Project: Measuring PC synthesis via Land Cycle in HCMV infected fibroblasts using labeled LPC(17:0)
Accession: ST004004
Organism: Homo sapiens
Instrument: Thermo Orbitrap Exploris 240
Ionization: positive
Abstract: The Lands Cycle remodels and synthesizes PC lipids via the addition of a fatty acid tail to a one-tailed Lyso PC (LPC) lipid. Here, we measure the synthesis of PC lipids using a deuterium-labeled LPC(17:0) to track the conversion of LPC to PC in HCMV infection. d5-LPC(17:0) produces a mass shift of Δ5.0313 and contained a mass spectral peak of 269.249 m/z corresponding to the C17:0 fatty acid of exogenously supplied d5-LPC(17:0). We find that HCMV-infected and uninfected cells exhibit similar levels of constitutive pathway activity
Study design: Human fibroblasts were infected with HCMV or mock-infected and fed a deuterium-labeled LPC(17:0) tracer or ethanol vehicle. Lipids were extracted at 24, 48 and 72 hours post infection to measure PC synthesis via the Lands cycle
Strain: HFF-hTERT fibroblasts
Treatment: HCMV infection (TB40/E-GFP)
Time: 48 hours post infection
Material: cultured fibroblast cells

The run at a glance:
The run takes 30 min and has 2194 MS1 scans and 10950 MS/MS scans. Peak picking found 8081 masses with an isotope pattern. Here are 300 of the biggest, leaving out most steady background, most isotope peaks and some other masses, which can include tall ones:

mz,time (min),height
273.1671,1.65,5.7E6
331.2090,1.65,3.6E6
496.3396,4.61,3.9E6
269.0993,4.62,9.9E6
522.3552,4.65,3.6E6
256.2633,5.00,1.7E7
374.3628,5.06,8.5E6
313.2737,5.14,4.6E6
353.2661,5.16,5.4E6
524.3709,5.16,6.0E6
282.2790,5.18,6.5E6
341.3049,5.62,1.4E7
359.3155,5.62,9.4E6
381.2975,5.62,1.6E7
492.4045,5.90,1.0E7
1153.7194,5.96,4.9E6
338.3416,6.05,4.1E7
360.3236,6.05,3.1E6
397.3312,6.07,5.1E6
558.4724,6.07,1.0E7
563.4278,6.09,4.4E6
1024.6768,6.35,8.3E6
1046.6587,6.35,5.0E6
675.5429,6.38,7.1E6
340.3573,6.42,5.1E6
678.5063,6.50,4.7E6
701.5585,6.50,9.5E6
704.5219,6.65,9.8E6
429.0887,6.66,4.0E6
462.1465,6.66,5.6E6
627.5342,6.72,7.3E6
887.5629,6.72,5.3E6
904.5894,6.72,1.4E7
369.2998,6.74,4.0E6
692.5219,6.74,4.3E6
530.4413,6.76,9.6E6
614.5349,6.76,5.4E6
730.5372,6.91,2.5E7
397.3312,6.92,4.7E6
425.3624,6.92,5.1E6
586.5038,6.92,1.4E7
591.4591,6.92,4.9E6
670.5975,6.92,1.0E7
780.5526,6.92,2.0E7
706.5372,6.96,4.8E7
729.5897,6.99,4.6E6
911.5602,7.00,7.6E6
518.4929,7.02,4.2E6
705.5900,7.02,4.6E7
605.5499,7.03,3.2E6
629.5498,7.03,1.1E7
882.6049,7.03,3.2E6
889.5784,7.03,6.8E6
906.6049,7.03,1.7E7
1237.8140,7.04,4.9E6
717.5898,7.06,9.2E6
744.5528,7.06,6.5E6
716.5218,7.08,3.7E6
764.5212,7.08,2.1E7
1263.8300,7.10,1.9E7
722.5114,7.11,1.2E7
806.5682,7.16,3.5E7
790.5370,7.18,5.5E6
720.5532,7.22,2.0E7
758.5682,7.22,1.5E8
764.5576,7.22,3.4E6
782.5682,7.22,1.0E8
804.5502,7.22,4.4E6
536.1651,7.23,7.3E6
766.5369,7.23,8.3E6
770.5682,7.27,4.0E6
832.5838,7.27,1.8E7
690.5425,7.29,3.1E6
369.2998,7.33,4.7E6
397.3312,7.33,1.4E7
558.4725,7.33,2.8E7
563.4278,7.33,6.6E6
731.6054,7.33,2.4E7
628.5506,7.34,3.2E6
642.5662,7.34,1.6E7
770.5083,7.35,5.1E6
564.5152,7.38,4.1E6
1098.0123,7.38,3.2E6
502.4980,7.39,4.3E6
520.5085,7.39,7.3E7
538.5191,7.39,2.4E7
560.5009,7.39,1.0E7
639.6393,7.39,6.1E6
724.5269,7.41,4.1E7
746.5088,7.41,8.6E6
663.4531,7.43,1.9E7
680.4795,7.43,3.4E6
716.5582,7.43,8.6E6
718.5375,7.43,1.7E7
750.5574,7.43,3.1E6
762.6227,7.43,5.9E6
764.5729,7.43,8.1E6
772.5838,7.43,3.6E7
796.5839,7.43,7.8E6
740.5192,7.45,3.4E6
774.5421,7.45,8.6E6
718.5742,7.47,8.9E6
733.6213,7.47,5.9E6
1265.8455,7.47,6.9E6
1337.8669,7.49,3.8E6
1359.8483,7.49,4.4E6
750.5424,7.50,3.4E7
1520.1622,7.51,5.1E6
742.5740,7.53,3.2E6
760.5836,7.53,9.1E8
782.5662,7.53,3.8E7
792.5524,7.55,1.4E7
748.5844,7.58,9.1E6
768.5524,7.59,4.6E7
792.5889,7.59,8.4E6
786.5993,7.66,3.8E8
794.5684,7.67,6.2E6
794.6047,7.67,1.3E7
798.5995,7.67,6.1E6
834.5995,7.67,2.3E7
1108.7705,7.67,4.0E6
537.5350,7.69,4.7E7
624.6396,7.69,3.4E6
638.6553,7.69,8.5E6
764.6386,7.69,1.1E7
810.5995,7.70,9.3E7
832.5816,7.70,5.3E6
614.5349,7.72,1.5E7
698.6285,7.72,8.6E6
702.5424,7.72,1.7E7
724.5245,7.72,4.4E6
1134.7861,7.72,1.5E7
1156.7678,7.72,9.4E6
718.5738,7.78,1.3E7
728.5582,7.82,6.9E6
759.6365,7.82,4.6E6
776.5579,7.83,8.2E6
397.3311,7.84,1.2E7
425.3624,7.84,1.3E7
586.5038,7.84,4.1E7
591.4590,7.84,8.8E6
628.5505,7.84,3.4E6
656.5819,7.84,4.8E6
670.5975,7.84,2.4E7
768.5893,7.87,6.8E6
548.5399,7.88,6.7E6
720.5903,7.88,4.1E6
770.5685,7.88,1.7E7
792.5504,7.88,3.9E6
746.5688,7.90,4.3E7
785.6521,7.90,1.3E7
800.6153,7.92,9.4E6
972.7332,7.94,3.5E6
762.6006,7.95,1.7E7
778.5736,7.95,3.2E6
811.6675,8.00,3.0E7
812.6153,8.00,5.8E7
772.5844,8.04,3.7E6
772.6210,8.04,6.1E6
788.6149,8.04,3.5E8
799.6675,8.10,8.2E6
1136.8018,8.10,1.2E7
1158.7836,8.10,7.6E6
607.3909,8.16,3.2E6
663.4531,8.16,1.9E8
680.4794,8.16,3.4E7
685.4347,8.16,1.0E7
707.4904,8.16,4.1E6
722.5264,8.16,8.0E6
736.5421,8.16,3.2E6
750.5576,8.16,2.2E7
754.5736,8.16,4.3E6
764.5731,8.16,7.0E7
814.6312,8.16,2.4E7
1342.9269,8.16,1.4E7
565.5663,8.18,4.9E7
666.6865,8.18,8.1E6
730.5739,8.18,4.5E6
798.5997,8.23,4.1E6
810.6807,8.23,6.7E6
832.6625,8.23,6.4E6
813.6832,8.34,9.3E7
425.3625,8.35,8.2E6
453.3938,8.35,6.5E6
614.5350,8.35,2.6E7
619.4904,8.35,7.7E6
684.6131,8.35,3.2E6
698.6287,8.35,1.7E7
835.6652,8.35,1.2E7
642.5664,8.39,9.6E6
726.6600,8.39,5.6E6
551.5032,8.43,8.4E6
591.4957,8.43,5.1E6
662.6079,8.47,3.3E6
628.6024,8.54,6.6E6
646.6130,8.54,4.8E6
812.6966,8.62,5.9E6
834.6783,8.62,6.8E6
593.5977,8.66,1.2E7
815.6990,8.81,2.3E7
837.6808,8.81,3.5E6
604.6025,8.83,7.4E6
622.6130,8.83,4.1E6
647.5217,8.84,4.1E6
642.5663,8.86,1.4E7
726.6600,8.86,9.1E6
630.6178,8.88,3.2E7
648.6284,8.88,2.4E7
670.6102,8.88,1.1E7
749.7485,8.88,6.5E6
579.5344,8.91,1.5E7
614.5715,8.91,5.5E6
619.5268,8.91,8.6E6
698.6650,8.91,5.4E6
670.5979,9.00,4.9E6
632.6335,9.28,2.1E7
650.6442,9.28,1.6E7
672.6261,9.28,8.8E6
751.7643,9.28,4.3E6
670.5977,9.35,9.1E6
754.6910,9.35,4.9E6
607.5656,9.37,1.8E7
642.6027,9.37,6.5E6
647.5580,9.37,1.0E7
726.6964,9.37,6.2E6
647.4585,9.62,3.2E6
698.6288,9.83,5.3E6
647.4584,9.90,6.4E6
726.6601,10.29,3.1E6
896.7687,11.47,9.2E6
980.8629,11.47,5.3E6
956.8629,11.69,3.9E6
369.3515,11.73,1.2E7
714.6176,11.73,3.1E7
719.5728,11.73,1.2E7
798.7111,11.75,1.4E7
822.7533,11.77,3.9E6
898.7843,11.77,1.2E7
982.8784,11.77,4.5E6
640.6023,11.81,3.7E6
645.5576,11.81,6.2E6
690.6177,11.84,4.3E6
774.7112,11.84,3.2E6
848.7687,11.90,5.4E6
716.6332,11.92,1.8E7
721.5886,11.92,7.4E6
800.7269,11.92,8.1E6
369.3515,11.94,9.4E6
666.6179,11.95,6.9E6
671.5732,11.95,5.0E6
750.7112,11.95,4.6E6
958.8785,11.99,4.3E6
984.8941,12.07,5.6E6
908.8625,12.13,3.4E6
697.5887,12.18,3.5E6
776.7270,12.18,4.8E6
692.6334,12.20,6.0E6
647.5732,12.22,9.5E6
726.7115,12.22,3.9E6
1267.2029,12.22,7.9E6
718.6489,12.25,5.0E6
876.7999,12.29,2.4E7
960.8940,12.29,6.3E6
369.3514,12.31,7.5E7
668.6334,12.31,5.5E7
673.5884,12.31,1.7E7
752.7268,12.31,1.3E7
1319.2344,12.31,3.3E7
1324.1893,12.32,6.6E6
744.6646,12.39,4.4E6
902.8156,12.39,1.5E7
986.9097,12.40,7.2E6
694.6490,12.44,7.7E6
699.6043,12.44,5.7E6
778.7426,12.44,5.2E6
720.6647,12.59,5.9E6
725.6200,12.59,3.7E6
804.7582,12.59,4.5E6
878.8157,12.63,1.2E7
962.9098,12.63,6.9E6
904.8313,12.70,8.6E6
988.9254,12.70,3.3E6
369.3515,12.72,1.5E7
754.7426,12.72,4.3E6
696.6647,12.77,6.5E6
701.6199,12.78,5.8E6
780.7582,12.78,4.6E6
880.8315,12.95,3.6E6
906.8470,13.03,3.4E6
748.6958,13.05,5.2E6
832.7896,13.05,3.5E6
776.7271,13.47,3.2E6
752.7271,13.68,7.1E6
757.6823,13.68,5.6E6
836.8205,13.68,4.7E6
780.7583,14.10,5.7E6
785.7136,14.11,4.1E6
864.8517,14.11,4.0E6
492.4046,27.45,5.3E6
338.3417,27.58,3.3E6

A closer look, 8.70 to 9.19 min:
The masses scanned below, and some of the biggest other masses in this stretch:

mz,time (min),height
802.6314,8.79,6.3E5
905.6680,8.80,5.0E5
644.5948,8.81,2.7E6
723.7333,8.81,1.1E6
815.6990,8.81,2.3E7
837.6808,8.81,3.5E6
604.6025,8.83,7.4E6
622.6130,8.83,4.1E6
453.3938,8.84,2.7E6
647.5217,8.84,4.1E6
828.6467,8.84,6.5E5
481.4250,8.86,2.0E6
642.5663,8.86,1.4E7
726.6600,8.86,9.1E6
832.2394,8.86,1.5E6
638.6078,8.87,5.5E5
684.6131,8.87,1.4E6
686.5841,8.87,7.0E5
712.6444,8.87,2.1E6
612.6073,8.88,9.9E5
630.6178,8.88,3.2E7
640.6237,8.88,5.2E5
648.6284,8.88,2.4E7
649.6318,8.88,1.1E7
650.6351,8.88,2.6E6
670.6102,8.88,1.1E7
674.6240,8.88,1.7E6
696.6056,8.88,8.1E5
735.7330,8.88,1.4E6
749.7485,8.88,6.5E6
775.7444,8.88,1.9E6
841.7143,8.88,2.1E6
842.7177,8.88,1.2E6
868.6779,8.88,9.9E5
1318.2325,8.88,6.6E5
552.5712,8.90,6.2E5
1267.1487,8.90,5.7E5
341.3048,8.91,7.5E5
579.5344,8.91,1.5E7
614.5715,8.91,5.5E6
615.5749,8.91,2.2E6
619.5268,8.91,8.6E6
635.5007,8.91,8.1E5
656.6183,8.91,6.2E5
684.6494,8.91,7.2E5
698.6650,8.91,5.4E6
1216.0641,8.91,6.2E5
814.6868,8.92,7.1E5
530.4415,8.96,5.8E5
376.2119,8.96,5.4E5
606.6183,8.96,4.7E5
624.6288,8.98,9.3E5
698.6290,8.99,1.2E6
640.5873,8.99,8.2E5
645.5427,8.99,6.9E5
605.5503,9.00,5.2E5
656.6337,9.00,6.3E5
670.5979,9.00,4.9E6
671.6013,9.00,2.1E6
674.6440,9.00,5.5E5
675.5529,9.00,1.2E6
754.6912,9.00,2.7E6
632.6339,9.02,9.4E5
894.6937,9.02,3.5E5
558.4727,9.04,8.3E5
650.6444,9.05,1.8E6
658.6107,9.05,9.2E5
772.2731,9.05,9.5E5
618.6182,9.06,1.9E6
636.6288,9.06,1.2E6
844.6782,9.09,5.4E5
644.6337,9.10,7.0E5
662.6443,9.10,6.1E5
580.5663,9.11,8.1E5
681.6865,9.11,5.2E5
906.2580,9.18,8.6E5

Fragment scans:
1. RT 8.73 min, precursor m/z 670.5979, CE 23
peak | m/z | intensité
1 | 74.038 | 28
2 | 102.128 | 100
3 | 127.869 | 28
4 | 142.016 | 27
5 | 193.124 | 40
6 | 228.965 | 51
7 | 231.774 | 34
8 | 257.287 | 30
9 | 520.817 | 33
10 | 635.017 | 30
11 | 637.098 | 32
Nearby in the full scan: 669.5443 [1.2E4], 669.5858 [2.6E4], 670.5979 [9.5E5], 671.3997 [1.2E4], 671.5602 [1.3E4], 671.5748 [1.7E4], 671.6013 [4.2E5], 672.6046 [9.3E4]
Composition C40H80NO6+; not identified further. A better scan would help confirm this.

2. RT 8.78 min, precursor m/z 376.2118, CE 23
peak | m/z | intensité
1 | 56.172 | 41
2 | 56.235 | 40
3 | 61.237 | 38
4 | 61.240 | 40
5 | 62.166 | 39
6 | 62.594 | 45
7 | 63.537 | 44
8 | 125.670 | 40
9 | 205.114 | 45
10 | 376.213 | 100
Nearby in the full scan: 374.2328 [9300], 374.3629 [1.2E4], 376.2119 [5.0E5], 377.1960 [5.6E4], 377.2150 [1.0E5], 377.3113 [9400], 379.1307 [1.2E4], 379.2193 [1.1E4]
Tentative composition C21H30NO5+. This ion alone may not settle the call. Some main peaks are unassigned, so the spectrum may be mixed.

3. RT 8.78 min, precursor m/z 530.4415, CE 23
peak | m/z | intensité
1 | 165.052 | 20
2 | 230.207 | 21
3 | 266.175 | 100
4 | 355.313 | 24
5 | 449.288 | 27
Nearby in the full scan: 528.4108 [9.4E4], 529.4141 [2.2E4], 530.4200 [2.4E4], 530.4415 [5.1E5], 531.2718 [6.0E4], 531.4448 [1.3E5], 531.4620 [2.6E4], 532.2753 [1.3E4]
Composition C30H60NO6+; not identified further. A better scan would help confirm this.
Peak formulas, by exact mass:
266.175 = C15H24NO3+

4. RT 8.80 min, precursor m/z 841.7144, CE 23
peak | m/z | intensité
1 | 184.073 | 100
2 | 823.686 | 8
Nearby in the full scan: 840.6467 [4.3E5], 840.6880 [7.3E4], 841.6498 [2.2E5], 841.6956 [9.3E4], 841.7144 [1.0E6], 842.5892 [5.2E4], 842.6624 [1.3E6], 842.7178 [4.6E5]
A weak lead: SM 44:2;O2, C49H97N2O6P, [M+H]+.
Peak formulas, by exact mass:
184.073 = C5H15NO4P+

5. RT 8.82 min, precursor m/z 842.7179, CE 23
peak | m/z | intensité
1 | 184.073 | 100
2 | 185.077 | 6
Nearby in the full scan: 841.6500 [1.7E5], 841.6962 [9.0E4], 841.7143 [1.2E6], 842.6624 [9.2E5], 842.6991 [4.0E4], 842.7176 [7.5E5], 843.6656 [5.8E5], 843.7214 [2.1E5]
[M+H]+ of SM 44:2;O2, C49H97N2O6P. What was isolated is the M+1 isotope of that ion. The spectrum may be mixed.

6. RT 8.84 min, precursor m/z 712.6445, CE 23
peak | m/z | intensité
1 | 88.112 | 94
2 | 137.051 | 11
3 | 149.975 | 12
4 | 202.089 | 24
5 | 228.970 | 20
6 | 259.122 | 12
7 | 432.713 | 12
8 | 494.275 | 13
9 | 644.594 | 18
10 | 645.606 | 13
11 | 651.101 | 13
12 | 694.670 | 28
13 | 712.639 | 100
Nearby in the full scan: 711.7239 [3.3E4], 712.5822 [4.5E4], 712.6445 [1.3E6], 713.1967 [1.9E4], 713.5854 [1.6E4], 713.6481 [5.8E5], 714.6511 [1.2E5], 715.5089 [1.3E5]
Formula candidates: C43H86NO6+, score 0.23.

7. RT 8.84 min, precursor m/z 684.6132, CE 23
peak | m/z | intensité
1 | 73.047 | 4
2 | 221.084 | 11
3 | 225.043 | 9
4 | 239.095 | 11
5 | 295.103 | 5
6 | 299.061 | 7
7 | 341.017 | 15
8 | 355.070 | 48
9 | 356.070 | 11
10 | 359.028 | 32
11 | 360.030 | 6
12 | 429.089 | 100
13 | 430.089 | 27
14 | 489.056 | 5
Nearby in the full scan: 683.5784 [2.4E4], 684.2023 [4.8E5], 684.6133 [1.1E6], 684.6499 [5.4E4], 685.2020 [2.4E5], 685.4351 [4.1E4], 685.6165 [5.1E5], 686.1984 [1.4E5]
Likely siloxane background ion.

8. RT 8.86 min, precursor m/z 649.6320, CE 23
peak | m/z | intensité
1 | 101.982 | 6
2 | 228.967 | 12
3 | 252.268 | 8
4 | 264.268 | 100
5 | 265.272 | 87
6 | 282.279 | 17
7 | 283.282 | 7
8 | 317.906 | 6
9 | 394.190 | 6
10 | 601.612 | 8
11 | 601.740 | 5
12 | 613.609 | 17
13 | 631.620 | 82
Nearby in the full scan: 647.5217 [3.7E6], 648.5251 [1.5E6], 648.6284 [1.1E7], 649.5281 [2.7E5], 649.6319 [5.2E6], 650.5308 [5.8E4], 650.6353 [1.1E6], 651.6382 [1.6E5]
Composition C42H82NO3+; not identified further. What was isolated is the M+1 isotope of that ion.

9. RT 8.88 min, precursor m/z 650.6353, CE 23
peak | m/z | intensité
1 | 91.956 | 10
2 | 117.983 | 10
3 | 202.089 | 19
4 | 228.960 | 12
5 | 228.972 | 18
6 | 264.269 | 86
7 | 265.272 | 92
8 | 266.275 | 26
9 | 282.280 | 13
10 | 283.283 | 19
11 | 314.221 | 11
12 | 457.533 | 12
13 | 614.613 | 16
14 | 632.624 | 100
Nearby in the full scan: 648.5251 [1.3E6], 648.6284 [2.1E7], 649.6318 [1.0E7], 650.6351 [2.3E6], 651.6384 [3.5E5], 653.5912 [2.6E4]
Tentative composition C42H82NO3+. What was isolated is the M+2 isotope of that ion.

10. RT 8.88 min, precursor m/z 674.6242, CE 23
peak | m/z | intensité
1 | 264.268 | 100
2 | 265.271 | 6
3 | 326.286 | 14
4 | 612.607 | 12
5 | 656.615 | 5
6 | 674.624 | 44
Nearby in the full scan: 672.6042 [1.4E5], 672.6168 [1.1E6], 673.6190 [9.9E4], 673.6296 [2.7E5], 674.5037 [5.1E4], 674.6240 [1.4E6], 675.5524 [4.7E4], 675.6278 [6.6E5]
Formula candidates: C47H80NO+, score 0.66. If right, neutral C47H79NO, [M+H]+. Assuming C47H80NO+: fragments: 656.615 C47H78N+, 264.268 C18H34N+.

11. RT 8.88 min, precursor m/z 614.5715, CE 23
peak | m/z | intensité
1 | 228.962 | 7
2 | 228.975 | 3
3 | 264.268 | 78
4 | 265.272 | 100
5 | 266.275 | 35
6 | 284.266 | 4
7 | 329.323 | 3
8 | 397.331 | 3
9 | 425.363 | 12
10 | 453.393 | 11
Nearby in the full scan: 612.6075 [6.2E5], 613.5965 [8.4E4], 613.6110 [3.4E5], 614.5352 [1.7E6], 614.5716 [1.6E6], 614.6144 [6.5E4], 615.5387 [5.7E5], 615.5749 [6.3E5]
Tentative composition C37H76NO5+. Some main peaks are unassigned, so the spectrum may be mixed. The spectrum may be mixed.

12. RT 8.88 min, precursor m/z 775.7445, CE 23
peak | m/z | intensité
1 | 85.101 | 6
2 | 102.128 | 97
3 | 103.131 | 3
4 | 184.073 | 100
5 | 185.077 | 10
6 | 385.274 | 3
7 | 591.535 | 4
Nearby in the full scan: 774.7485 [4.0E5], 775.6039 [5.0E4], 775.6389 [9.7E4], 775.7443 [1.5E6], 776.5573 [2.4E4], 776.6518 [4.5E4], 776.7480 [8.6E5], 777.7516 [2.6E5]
Not annotated.

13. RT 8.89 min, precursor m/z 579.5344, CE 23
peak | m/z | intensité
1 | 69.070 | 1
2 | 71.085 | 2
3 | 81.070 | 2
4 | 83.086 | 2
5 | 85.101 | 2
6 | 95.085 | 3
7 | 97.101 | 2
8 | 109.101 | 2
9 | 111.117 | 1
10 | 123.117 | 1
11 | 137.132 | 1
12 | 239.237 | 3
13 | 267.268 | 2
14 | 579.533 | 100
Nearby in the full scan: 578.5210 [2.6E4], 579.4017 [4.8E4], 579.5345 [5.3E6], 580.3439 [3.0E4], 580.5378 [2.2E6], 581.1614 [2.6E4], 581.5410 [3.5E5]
C37H71O4+; most likely C37H72O5 as [M+H-H2O]+. No structure assigned. Class: Glycerolipids.
Peak formulas, by exact mass:
69.070 = C5H9+
71.085 = C5H11+
81.070 = C6H9+
83.086 = C6H11+
85.101 = C6H13+
95.085 = C7H11+
97.101 = C7H13+
109.101 = C8H13+
111.117 = C8H15+
123.117 = C9H15+
137.132 = C10H17+
239.237 = C16H31O+
267.268 = C18H35O+
579.533 = precursor

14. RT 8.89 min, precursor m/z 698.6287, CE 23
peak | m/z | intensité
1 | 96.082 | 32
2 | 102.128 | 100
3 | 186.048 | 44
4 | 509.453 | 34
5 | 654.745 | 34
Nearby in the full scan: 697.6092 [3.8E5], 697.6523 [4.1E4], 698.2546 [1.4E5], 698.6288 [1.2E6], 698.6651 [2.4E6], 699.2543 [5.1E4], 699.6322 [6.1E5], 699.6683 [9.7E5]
Tentative composition C42H84NO6+. The spectrum may be mixed.

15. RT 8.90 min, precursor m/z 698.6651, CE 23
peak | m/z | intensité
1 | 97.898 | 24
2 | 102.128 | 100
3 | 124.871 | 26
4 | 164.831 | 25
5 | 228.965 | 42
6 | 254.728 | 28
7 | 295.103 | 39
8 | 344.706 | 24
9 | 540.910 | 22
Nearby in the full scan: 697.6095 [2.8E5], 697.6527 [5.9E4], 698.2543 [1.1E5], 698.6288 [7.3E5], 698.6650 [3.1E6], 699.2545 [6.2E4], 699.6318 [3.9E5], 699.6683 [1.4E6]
Tentative composition C43H88NO5+.

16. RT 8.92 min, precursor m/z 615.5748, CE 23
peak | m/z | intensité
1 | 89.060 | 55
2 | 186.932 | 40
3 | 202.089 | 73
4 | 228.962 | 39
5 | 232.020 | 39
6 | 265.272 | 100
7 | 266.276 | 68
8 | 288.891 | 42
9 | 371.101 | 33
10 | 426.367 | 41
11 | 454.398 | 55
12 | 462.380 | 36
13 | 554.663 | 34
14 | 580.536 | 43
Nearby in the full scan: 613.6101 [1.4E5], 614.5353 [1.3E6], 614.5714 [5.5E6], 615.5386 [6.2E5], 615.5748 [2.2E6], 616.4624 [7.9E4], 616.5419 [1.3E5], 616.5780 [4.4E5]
Composition C37H76NO5+; not identified further. What was isolated is the M+1 isotope of that ion.

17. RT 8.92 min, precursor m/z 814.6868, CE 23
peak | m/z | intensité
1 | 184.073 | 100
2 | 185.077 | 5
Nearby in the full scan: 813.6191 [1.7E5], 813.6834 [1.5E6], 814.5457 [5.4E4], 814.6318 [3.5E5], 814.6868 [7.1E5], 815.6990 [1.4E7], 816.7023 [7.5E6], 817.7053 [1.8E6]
Likely the lipid SM 42:2;O2 (C47H93N2O6P, [M+H]+). What was isolated is the M+1 isotope of that ion.

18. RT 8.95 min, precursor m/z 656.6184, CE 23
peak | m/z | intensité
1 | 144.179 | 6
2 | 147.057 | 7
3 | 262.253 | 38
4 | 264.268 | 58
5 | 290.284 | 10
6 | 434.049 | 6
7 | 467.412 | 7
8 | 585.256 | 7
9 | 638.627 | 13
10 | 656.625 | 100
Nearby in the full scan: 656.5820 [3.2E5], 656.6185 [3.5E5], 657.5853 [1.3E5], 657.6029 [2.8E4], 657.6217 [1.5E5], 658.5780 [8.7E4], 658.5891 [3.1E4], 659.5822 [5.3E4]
Formula candidates: C40H82NO5+, score 0.79. Assuming C40H82NO5+: fragment formulas: 290.284 C20H36N+, 264.268 C18H34N+, 262.253 C18H32N+.

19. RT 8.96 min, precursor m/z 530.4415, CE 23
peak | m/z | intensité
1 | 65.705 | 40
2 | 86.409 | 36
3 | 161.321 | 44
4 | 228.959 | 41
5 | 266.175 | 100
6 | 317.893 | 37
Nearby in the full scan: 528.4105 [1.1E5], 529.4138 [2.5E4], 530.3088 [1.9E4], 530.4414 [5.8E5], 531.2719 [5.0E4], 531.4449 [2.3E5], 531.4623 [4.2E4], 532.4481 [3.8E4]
Tentative composition C30H60NO6+. A better scan would help confirm this. Some main peaks are unassigned, so the spectrum may be mixed.

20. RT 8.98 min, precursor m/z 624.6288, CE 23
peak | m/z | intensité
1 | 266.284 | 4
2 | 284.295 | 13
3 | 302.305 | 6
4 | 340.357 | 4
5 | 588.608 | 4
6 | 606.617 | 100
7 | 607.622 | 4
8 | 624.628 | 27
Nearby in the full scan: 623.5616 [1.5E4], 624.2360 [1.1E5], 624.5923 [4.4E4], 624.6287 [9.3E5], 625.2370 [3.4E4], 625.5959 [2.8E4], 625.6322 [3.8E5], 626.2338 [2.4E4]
[M+H]+ of Cer 40:0;O2, C40H81NO3; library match, given at the level the spectrum supports. Class: ceramide.
Peak formulas, by exact mass:
266.284 = C18H36N+
284.295 = C18H38NO+
302.305 = C18H40NO2+
340.357 = C22H46NO+
588.608 = C40H78NO+ loss of 2 H2O
606.617 = C40H80NO2+ loss of H2O
624.628 = precursor

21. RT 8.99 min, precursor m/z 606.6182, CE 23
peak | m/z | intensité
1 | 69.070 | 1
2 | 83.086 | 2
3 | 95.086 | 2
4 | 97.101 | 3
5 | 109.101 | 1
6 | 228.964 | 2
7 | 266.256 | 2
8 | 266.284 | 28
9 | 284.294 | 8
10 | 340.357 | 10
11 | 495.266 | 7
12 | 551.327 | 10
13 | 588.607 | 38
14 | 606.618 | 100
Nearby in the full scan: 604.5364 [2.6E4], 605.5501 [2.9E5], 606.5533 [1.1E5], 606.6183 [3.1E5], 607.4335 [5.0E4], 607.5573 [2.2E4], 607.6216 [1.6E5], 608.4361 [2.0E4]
Comes out with scan 20, and together they fit one molecule, C40H81NO3, as [M+H]+ there and [M+H-H2O]+ here. So this ion is probably C40H80NO2+.
Peak formulas, by exact mass:
83.086 = C6H11+
95.086 = C7H11+
97.101 = C7H13+
266.284 = C18H36N+
284.294 = C18H38NO+
340.357 = C22H46NO+
588.607 = C40H78NO+ loss of H2O
606.618 = precursor

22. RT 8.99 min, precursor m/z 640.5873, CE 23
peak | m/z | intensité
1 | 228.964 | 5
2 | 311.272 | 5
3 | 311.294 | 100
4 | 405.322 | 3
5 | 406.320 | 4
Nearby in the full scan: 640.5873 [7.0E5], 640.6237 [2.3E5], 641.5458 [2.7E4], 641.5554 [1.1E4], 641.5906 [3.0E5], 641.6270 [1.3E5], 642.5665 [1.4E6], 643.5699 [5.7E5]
C39H78NO5+; most likely C39H74O5 as [M+NH4]+. No structure assigned. Class: Glycerolipids. A better scan would help confirm this.
Peak formulas, by exact mass:
311.294 = C20H39O2+

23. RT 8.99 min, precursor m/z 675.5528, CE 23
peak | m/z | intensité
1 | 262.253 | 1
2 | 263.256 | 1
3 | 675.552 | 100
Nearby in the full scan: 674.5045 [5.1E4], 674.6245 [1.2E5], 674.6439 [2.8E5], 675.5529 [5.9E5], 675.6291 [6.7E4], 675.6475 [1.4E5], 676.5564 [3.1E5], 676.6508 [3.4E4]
Composition C40H76NaO6+; not identified further. This ion alone may not settle the call.

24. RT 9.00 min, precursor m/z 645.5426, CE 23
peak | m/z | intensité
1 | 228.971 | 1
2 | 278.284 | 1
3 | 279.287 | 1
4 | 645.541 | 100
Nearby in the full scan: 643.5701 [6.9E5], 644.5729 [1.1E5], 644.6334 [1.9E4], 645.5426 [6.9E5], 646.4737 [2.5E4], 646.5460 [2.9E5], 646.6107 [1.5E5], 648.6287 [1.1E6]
Appears at about the same time as scan 22, and together they fit one molecule, C39H74O5, as [M+NH4]+ there and [M+Na]+ here. That would make the ion C39H74NaO5+.

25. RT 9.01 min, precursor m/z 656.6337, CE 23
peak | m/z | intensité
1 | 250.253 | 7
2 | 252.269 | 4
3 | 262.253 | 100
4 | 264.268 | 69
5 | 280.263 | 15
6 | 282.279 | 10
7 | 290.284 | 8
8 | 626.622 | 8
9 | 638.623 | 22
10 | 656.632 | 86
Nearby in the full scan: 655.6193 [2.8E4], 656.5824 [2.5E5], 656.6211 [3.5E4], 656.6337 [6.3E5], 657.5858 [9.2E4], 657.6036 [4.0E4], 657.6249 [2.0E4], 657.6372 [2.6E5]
Composition C44H82NO2+; not identified further.
Peak formulas, by exact mass:
250.253 = C17H32N+
252.269 = C17H34N+
262.253 = C18H32N+
264.268 = C18H34N+
280.263 = C18H34NO+
282.279 = C18H36NO+
290.284 = C20H36N+
626.622 = C43H80NO+ loss of CH2O
638.623 = C44H80NO+ loss of H2O
656.632 = precursor

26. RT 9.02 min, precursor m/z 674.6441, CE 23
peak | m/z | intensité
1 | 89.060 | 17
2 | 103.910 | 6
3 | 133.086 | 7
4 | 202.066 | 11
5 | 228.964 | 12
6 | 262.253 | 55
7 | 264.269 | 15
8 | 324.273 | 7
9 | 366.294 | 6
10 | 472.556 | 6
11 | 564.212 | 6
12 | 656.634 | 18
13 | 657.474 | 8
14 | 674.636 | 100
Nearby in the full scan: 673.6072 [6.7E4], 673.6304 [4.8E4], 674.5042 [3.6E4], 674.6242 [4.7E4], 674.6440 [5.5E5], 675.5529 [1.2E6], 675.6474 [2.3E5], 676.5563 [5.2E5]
Mass differences fit H2O to 656.634.

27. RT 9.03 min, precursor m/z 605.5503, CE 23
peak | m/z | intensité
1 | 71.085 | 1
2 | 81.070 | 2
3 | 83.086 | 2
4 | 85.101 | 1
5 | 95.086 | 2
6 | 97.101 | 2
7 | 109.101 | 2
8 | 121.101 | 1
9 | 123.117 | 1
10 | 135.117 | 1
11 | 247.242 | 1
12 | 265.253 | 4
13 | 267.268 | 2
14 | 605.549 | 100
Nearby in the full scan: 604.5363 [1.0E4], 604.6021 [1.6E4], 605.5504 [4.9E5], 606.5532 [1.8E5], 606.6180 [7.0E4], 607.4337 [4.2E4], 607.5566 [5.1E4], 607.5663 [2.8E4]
C39H73O4+; most likely C39H74O5 as [M+H-H2O]+. No structure assigned. Class: Glycerolipids.
Peak formulas, by exact mass:
71.085 = C5H11+
81.070 = C6H9+
83.086 = C6H11+
85.101 = C6H13+
95.086 = C7H11+
97.101 = C7H13+
109.101 = C8H13+
121.101 = C9H13+
123.117 = C9H15+
135.117 = C10H15+
247.242 = C18H31+
265.253 = C18H33O+
267.268 = C18H35O+
605.549 = precursor

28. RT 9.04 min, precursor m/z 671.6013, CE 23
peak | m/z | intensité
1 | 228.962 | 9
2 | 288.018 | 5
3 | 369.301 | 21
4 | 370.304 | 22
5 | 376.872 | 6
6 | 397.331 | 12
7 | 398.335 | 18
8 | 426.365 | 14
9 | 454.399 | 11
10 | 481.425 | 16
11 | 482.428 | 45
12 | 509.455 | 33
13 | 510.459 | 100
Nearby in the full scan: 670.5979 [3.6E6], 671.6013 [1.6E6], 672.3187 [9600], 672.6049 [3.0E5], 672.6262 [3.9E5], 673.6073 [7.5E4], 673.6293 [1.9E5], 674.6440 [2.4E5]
Composition C40H80NO6+; not identified further. What was isolated is the M+1 isotope of that ion.

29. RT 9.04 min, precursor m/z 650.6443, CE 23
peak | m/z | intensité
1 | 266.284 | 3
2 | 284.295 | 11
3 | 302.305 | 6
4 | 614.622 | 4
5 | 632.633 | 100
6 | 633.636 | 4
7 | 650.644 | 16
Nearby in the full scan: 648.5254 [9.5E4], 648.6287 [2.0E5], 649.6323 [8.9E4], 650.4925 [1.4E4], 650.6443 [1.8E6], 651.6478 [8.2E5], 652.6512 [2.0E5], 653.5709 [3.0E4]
A weak lead: Cer 42:1;O2, C42H83NO3, [M+H]+.
Peak formulas, by exact mass:
284.295 = C18H38NO+
302.305 = C18H40NO2+
614.622 = C42H80NO+ loss of 2 H2O
632.633 = C42H82NO2+ loss of H2O
650.644 = precursor

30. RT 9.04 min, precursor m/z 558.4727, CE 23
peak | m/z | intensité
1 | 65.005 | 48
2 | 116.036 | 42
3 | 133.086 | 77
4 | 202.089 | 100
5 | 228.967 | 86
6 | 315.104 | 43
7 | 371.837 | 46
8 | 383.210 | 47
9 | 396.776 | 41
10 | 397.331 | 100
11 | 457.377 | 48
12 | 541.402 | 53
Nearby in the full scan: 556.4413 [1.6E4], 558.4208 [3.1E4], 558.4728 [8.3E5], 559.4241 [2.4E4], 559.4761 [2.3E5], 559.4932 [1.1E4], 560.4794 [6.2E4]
Tentative composition C32H64NO6+. A better scan would help confirm this. Some main peaks are unassigned, so the spectrum may be mixed.

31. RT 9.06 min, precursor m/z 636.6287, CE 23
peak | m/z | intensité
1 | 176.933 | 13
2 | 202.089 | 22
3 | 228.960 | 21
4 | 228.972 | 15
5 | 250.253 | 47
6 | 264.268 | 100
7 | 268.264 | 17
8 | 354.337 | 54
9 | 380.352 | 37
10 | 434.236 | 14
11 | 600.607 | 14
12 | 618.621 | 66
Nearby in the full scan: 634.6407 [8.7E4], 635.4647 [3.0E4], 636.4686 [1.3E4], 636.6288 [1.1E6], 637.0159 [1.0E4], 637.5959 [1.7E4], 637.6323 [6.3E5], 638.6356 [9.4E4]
A weak lead: Cer 41:1;O2, C41H81NO3, [M+H]+. A better scan would help confirm this.
Peak formulas, by exact mass:
250.253 = C17H32N+
264.268 = C18H34N+
268.264 = C17H34NO+
354.337 = C22H44NO2+
380.352 = C24H46NO2+
600.607 = C41H78NO+ loss of 2 H2O

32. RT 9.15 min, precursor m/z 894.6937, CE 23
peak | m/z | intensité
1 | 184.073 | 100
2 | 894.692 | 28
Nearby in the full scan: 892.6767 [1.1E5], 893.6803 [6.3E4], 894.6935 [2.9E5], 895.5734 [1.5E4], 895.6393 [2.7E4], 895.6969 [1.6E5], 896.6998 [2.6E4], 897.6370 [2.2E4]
phosphatidylcholine; PC 44:4; C52H96NO8P; [M+H]+. Only the total of carbons and double bonds is known.
Peak formulas, by exact mass:
184.073 = C5H15NO4P+
894.692 = precursor

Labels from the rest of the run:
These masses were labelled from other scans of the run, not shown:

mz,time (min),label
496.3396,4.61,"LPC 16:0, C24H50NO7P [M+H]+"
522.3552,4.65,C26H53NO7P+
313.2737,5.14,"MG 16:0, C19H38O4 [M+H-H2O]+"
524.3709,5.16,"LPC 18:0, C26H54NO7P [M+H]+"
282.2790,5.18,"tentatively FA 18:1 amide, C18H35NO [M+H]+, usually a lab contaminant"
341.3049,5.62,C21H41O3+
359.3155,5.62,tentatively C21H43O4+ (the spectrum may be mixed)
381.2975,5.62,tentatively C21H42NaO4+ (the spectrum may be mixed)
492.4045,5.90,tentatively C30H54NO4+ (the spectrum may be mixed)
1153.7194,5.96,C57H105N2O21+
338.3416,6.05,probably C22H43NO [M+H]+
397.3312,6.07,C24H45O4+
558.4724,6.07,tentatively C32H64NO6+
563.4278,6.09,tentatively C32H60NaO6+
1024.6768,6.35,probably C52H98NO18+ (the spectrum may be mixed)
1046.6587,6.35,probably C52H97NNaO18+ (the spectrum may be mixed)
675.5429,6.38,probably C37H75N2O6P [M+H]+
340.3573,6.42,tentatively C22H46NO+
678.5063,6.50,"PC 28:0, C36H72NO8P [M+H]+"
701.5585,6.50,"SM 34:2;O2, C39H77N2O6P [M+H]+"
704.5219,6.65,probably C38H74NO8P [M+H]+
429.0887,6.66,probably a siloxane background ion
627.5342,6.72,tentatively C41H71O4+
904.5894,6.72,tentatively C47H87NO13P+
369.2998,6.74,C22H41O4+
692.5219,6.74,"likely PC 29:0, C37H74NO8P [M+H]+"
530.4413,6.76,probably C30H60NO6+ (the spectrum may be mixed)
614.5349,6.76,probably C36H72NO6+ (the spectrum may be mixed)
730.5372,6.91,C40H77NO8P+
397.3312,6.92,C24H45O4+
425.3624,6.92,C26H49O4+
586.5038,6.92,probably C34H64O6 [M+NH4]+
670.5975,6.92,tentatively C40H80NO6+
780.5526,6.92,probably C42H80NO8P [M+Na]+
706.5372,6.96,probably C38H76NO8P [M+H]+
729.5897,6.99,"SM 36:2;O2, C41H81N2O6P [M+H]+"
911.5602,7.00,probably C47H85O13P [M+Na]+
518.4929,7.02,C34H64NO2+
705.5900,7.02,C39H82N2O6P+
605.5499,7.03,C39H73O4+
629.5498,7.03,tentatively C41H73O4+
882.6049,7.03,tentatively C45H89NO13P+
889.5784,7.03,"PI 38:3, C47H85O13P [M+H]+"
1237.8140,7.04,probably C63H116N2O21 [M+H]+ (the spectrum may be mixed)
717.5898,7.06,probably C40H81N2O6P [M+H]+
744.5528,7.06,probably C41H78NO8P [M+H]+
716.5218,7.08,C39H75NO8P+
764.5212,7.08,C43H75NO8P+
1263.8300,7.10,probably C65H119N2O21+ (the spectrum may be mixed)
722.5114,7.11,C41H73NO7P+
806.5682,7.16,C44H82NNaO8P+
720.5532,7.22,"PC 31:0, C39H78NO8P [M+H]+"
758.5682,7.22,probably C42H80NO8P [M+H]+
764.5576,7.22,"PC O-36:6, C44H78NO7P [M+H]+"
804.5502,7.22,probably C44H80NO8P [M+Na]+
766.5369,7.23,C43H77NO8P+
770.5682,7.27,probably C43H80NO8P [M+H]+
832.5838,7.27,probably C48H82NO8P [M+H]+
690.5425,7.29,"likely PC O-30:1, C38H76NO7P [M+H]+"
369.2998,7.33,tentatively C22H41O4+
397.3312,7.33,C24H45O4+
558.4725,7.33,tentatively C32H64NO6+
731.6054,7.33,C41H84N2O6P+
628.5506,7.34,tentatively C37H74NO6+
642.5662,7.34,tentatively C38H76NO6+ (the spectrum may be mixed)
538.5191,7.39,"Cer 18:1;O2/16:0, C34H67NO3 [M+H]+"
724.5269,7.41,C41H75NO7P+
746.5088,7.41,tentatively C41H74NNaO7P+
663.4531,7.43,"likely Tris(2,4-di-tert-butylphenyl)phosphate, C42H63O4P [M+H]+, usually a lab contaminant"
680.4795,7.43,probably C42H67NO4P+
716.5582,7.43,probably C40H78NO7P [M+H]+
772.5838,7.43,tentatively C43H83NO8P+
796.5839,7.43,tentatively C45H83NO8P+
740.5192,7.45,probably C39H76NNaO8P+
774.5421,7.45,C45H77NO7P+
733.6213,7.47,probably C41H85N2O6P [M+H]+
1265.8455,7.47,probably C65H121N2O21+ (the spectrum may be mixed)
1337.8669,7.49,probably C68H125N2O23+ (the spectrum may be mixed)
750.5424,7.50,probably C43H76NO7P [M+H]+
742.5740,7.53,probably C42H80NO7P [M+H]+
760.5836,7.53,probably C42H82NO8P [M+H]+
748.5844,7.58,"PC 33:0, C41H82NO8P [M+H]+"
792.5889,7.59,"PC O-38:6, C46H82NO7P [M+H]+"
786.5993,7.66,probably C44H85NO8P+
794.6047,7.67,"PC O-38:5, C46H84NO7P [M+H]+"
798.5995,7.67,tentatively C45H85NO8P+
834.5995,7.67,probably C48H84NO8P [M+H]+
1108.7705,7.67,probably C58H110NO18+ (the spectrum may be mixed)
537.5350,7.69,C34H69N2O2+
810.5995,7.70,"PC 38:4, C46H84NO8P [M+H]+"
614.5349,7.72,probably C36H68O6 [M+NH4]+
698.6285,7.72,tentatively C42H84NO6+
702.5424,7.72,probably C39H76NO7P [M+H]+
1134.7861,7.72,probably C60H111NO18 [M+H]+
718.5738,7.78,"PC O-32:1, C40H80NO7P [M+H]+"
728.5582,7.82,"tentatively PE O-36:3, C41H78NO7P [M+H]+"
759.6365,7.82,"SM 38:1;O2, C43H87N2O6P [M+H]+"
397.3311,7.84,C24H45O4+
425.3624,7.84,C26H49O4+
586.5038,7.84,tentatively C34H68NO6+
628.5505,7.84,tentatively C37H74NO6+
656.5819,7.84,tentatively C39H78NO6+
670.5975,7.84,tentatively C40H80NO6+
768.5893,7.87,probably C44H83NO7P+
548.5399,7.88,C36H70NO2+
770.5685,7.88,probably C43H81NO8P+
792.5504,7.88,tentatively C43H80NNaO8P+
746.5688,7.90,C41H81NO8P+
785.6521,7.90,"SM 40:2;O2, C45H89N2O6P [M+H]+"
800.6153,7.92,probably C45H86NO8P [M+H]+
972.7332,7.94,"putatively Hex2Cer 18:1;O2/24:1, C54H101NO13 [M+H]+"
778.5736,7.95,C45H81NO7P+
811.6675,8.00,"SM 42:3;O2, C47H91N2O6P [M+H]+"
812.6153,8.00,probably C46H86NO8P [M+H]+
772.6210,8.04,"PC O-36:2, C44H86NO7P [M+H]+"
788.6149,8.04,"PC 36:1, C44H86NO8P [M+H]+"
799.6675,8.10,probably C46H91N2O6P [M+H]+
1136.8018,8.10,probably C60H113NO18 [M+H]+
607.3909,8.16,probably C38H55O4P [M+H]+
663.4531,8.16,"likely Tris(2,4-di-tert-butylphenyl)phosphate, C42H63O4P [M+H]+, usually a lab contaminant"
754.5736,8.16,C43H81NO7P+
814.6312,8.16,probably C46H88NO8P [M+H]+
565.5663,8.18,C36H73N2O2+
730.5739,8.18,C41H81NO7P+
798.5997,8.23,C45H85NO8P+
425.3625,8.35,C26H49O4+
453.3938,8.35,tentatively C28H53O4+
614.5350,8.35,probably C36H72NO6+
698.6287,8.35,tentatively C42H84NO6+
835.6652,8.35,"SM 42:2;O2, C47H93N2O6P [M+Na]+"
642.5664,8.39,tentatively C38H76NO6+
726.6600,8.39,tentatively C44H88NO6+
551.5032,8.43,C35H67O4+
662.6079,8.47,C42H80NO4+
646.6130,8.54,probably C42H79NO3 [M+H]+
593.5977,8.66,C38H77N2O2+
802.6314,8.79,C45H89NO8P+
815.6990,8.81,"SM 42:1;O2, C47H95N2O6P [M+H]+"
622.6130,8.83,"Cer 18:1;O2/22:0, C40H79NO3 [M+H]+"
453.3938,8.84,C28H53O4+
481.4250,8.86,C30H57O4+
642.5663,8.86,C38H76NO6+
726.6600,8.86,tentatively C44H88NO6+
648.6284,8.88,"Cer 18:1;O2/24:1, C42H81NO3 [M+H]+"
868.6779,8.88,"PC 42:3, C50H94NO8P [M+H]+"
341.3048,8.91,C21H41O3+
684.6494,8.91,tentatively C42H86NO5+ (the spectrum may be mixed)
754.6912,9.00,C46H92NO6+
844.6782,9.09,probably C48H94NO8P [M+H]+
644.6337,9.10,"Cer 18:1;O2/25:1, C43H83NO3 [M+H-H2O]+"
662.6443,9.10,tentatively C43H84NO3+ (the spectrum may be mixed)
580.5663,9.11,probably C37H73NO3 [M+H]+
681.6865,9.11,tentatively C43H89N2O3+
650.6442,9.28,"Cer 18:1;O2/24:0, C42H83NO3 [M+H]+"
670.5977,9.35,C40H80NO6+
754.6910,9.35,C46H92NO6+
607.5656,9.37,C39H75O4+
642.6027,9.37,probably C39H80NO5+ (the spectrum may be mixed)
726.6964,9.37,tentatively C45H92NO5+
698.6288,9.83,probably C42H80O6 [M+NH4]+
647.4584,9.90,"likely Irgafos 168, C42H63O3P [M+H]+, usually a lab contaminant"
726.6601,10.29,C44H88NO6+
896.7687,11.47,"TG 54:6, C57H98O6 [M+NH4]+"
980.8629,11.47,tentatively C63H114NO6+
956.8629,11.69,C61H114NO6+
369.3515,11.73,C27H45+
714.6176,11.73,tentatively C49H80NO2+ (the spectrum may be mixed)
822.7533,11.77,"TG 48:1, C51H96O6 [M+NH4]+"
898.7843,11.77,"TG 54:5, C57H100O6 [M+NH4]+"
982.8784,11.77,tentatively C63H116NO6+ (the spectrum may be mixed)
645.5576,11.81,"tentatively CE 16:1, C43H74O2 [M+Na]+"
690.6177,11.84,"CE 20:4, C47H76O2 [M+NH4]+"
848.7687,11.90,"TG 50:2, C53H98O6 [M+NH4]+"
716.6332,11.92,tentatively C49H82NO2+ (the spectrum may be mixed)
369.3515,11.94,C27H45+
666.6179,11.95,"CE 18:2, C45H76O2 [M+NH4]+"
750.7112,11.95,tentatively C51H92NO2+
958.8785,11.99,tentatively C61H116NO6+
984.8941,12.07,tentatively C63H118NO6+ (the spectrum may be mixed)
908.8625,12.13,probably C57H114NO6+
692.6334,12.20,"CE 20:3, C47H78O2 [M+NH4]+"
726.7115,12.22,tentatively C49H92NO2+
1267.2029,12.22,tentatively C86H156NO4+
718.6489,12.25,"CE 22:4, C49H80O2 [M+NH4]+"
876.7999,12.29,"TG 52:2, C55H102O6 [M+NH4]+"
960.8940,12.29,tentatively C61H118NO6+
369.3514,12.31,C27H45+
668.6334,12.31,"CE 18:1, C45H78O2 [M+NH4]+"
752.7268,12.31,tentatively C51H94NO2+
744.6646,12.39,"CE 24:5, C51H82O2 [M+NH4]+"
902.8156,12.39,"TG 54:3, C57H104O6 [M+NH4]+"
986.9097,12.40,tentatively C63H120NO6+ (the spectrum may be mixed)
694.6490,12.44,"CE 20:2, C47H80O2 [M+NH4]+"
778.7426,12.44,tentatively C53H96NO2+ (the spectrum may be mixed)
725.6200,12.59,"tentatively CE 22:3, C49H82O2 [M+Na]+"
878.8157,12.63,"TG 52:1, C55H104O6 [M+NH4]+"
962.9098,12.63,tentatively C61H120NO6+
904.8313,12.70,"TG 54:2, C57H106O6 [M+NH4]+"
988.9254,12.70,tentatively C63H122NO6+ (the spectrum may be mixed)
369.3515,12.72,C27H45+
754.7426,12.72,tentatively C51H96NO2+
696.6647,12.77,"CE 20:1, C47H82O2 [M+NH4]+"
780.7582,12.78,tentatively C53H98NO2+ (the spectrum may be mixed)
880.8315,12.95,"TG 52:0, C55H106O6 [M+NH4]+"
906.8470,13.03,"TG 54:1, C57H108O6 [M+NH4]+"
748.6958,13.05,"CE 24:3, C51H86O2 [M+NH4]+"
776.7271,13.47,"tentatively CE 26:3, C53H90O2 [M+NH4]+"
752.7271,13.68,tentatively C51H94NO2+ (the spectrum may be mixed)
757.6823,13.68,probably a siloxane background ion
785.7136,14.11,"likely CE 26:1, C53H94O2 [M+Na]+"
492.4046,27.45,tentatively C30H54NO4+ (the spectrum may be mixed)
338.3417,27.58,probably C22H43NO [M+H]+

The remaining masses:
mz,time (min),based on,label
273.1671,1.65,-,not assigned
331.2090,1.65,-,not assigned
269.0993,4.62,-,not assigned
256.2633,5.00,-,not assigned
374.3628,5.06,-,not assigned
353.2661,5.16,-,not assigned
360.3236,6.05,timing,probably [M+Na]+ of the molecule that gives 338.3416 (C22H43NO)
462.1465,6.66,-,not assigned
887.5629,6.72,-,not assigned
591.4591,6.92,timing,probably [M+Na]+ of the molecule that gives 586.5038 (C34H64O6)
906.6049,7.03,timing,probably [M+NH4]+ of the molecule that gives 889.5784 (PI 38:3)
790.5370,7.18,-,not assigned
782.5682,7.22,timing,probably [M+H]+ of the molecule that gives 804.5502 (C44H80NO8P)
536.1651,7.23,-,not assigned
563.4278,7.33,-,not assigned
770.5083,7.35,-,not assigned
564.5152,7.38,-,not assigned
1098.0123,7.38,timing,probably [2M+Na]+ of the molecule that gives 538.5191 (Cer 18:1;O2/16:0)
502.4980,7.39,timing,probably [M+H-2H2O]+ of the molecule that gives 538.5191 (Cer 18:1;O2/16:0)
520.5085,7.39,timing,probably [M+H-H2O]+ of the molecule that gives 538.5191 (Cer 18:1;O2/16:0)
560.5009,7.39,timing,probably [M+Na]+ of the molecule that gives 538.5191 (Cer 18:1;O2/16:0)
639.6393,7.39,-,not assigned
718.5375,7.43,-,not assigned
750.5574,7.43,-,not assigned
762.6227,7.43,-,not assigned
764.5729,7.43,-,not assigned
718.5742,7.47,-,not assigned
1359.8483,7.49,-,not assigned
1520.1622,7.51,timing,probably [2M+H]+ of the molecule that gives 760.5836 (C42H82NO8P)
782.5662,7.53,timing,probably [M+Na]+ of the molecule that gives 760.5836 (C42H82NO8P)
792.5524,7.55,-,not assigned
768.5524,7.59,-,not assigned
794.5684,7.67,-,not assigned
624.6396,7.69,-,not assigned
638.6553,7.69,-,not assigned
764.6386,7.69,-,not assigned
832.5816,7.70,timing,probably [M+Na]+ of the molecule that gives 810.5995 (PC 38:4)
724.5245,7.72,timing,probably [M+Na]+ of the molecule that gives 702.5424 (C39H76NO7P)
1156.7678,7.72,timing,probably [M+Na]+ of the molecule that gives 1134.7861 (C60H111NO18)
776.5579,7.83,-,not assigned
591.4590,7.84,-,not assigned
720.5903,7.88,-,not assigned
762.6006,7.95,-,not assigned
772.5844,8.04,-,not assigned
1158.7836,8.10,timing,probably [M+Na]+ of the molecule that gives 1136.8018 (C60H113NO18)
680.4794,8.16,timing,"probably [M+NH4]+ of the molecule that gives 663.4531 (likely Tris(2,4-di-tert-butylphenyl)phosphate), usually a lab contaminant"
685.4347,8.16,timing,"probably [M+Na]+ of the molecule that gives 663.4531 (likely Tris(2,4-di-tert-butylphenyl)phosphate), usually a lab contaminant"
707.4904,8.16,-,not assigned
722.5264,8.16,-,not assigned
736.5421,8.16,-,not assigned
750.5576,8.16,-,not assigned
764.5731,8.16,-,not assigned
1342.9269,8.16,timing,"probably [2M+NH4]+ of the molecule that gives 663.4531 (likely Tris(2,4-di-tert-butylphenyl)phosphate), usually a lab contaminant"
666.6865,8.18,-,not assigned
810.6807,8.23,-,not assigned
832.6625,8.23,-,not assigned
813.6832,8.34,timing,probably [M+H]+ of the molecule that gives 835.6652 (SM 42:2;O2)
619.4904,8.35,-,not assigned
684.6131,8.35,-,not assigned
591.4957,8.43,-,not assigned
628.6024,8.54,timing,probably [M+H-H2O]+ of the molecule that gives 646.6130 (C42H79NO3)
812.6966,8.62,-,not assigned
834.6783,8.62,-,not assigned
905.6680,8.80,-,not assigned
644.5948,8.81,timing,probably [M+Na]+ of the molecule that gives 622.6130 (Cer 18:1;O2/22:0)
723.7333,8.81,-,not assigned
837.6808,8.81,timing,probably [M+Na]+ of the molecule that gives 815.6990 (SM 42:1;O2)
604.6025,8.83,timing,probably [M+H-H2O]+ of the molecule that gives 622.6130 (Cer 18:1;O2/22:0)
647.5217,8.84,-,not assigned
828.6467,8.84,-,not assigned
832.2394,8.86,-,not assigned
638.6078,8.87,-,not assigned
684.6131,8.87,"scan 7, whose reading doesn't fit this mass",not assigned
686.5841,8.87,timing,probably [M+K]+ of the molecule that gives 648.6284 (Cer 18:1;O2/24:1)
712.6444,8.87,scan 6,not assigned
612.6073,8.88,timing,probably [M+H-2H2O]+ of the molecule that gives 648.6284 (Cer 18:1;O2/24:1)
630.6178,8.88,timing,probably [M+H-H2O]+ of the molecule that gives 648.6284 (Cer 18:1;O2/24:1)
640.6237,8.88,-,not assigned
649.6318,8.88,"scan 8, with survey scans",probably an isotope peak of 648.6284
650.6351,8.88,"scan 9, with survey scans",probably an isotope peak of 648.6284
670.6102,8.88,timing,probably [M+Na]+ of the molecule that gives 648.6284 (Cer 18:1;O2/24:1)
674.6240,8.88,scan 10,not assigned
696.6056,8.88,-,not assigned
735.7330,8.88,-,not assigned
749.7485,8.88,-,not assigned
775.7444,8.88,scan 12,not assigned
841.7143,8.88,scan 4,"tentatively SM 44:2;O2, C49H97N2O6P [M+H]+"
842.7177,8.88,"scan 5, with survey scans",probably an isotope peak of 841.7143
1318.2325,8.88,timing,probably [2M+Na]+ of the molecule that gives 648.6284 (Cer 18:1;O2/24:1)
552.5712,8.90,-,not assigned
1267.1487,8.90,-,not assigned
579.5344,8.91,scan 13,probably C37H72O5 [M+H-H2O]+
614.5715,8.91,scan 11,"tentatively C37H76NO5+ (the spectrum may be mixed), which with 619.5268, 635.5007 and 1216.0641 fits [M+NH4]+ of C37H72O5"
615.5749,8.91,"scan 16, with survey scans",probably an isotope peak of 614.5715
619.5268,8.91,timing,probably [M+Na]+ of the molecule that gives 614.5715 (tentatively C37H72O5)
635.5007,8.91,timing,probably [M+K]+ of the molecule that gives 614.5715 (tentatively C37H72O5)
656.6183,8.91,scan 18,not assigned
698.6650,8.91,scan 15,tentatively C43H88NO5+
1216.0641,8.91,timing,probably [2M+Na]+ of the molecule that gives 614.5715 (tentatively C37H72O5)
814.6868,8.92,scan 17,perhaps an isotope peak of C47H94N2O6P+
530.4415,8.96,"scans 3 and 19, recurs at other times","probably C30H60NO6+ (perhaps background, or a peak's tail)"
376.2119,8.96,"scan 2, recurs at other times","tentatively C21H30NO5+ (the spectrum may be mixed) (perhaps background, or a peak's tail)"
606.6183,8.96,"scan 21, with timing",probably [M+H-H2O]+ of the molecule that gives 624.6288 (putatively Cer 40:0;O2)
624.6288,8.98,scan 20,"putatively Cer 40:0;O2, C40H81NO3 [M+H]+"
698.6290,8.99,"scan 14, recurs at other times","tentatively C42H84NO6+ (the spectrum may be mixed) (perhaps background, or a peak's tail)"
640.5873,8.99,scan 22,probably C39H74O5 [M+NH4]+
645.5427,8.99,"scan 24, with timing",probably [M+Na]+ of the molecule that gives 640.5873 (C39H74O5)
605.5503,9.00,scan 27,probably C39H74O5 [M+H-H2O]+
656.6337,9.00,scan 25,C44H82NO2+
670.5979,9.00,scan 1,probably C40H80NO6+
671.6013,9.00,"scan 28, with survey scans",probably an isotope peak of 670.5979
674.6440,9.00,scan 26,not assigned
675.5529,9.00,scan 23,probably C40H76NaO6+
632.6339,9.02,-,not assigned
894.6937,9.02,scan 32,"PC 44:4, C52H96NO8P [M+H]+"
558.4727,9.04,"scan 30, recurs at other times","tentatively C32H64NO6+ (the spectrum may be mixed) (perhaps background, or a peak's tail)"
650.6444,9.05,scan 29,"tentatively Cer 42:1;O2, C42H83NO3 [M+H]+"
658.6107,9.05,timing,probably [M+Na]+ of the molecule that gives 636.6288 (tentatively Cer 41:1;O2)
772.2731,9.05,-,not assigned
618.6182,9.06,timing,probably [M+H-H2O]+ of the molecule that gives 636.6288 (tentatively Cer 41:1;O2)
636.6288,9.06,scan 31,"tentatively Cer 41:1;O2, C41H81NO3 [M+H]+"
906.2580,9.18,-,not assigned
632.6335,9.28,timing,probably [M+H-H2O]+ of the molecule that gives 650.6442 (Cer 18:1;O2/24:0)
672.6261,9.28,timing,probably [M+Na]+ of the molecule that gives 650.6442 (Cer 18:1;O2/24:0)
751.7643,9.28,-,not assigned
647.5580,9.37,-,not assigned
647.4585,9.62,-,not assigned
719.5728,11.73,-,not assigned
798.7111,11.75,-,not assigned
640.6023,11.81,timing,probably [M+NH4]+ of the molecule that gives 645.5576 (tentatively CE 16:1)
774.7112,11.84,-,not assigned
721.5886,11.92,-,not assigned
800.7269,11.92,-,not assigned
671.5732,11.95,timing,probably [M+Na]+ of the molecule that gives 666.6179 (CE 18:2)
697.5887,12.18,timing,probably [M+Na]+ of the molecule that gives 692.6334 (CE 20:3)
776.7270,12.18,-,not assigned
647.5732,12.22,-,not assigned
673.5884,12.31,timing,probably [M+Na]+ of the molecule that gives 668.6334 (CE 18:1)
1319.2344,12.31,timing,probably [2M+NH4]+ of the molecule that gives 668.6334 (CE 18:1)
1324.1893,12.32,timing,probably [2M+Na]+ of the molecule that gives 668.6334 (CE 18:1)
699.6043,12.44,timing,probably [M+Na]+ of the molecule that gives 694.6490 (CE 20:2)
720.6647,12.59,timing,probably [M+NH4]+ of the molecule that gives 725.6200 (tentatively CE 22:3)
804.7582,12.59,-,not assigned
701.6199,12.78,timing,probably [M+Na]+ of the molecule that gives 696.6647 (CE 20:1)
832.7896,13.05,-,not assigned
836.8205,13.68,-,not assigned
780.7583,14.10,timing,probably [M+NH4]+ of the molecule that gives 785.7136 (likely CE 26:1)
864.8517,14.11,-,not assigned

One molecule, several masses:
- At 6.05 min, 2 masses probably come from one molecule, C22H43NO: 338.3416 [M+H]+ and 360.3236 [M+Na]+.
- At 6.92 min, 2 masses probably come from one molecule, C34H64O6: 586.5038 [M+NH4]+ and 591.4591 [M+Na]+.
- At 7.03 min, 2 masses probably come from one molecule, PI 38:3 (C47H85O13P): 889.5784 [M+H]+ and 906.6049 [M+NH4]+.
- At 7.22 min, 2 masses probably come from one molecule, C44H80NO8P: 804.5502 [M+Na]+ and 782.5682 [M+H]+.
- At 7.39 min, 5 masses probably come from one molecule, Cer 18:1;O2/16:0 (C34H67NO3): 538.5191 [M+H]+, 560.5009 [M+Na]+, 520.5085 [M+H-H2O]+, 502.4980 [M+H-2H2O]+ and 1098.0123 [2M+Na]+.
- At 7.53 min, 3 masses probably come from one molecule, C42H82NO8P: 760.5836 [M+H]+, 782.5662 [M+Na]+ and 1520.1622 [2M+H]+.
- At 7.70 min, 2 masses probably come from one molecule, PC 38:4 (C46H84NO8P): 810.5995 [M+H]+ and 832.5816 [M+Na]+.
- At 7.72 min, 2 masses probably come from one molecule, C39H76NO7P: 702.5424 [M+H]+ and 724.5245 [M+Na]+.
- At 7.72 min, 2 masses probably come from one molecule, C60H111NO18: 1134.7861 [M+H]+ and 1156.7678 [M+Na]+.
- At 8.10 min, 2 masses probably come from one molecule, C60H113NO18: 1136.8018 [M+H]+ and 1158.7836 [M+Na]+.
- At 8.16 min, 4 masses probably come from one molecule, likely Tris(2,4-di-tert-butylphenyl)phosphate (C42H63O4P), usually a lab contaminant: 663.4531 [M+H]+, 685.4347 [M+Na]+, 680.4794 [M+NH4]+ and 1342.9269 [2M+NH4]+.
- At 8.35 min, 2 masses probably come from one molecule, SM 42:2;O2 (C47H93N2O6P): 835.6652 [M+Na]+ and 813.6832 [M+H]+.
- At 8.54 min, 2 masses probably come from one molecule, C42H79NO3: 646.6130 [M+H]+ and 628.6024 [M+H-H2O]+.
- At 8.81 min, 2 masses probably come from one molecule, SM 42:1;O2 (C47H95N2O6P): 815.6990 [M+H]+ and 837.6808 [M+Na]+.
- At 8.83 min, 3 masses probably come from one molecule, Cer 18:1;O2/22:0 (C40H79NO3): 622.6130 [M+H]+, 644.5948 [M+Na]+ and 604.6025 [M+H-H2O]+.
- At 8.88 min, 6 masses probably come from one molecule, Cer 18:1;O2/24:1 (C42H81NO3): 648.6284 [M+H]+, 670.6102 [M+Na]+, 686.5841 [M+K]+, 630.6178 [M+H-H2O]+, 612.6073 [M+H-2H2O]+ and 1318.2325 [2M+Na]+.
- At 8.91 min, 4 masses probably come from one molecule, C37H72O5: 614.5715 [M+NH4]+, 619.5268 [M+Na]+, 635.5007 [M+K]+ and 1216.0641 [2M+Na]+.
- At 8.98 min, 2 masses probably come from one molecule, putatively Cer 40:0;O2 (C40H81NO3): 624.6288 [M+H]+ and 606.6183 [M+H-H2O]+.
- At 8.99 min, 2 masses probably come from one molecule, C39H74O5: 640.5873 [M+NH4]+ and 645.5427 [M+Na]+.
- At 9.06 min, 3 masses probably come from one molecule, tentatively Cer 41:1;O2 (C41H81NO3): 636.6288 [M+H]+, 658.6107 [M+Na]+ and 618.6182 [M+H-H2O]+.
- At 9.28 min, 3 masses probably come from one molecule, Cer 18:1;O2/24:0 (C42H83NO3): 650.6442 [M+H]+, 672.6261 [M+Na]+ and 632.6335 [M+H-H2O]+.
- At 11.81 min, 2 masses probably come from one molecule, tentatively CE 16:1 (C43H74O2): 645.5576 [M+Na]+ and 640.6023 [M+NH4]+.
- At 11.95 min, 2 masses probably come from one molecule, CE 18:2 (C45H76O2): 666.6179 [M+NH4]+ and 671.5732 [M+Na]+.
- At 12.20 min, 2 masses probably come from one molecule, CE 20:3 (C47H78O2): 692.6334 [M+NH4]+ and 697.5887 [M+Na]+.
- At 12.31 min, 4 masses probably come from one molecule, CE 18:1 (C45H78O2): 668.6334 [M+NH4]+, 673.5884 [M+Na]+, 1324.1893 [2M+Na]+ and 1319.2344 [2M+NH4]+.
- At 12.44 min, 2 masses probably come from one molecule, CE 20:2 (C47H80O2): 694.6490 [M+NH4]+ and 699.6043 [M+Na]+.
- At 12.59 min, 2 masses probably come from one molecule, tentatively CE 22:3 (C49H82O2): 725.6200 [M+Na]+ and 720.6647 [M+NH4]+.
- At 12.77 min, 2 masses probably come from one molecule, CE 20:1 (C47H82O2): 696.6647 [M+NH4]+ and 701.6199 [M+Na]+.
- At 14.11 min, 2 masses probably come from one molecule, likely CE 26:1 (C53H94O2): 785.7136 [M+Na]+ and 780.7583 [M+NH4]+.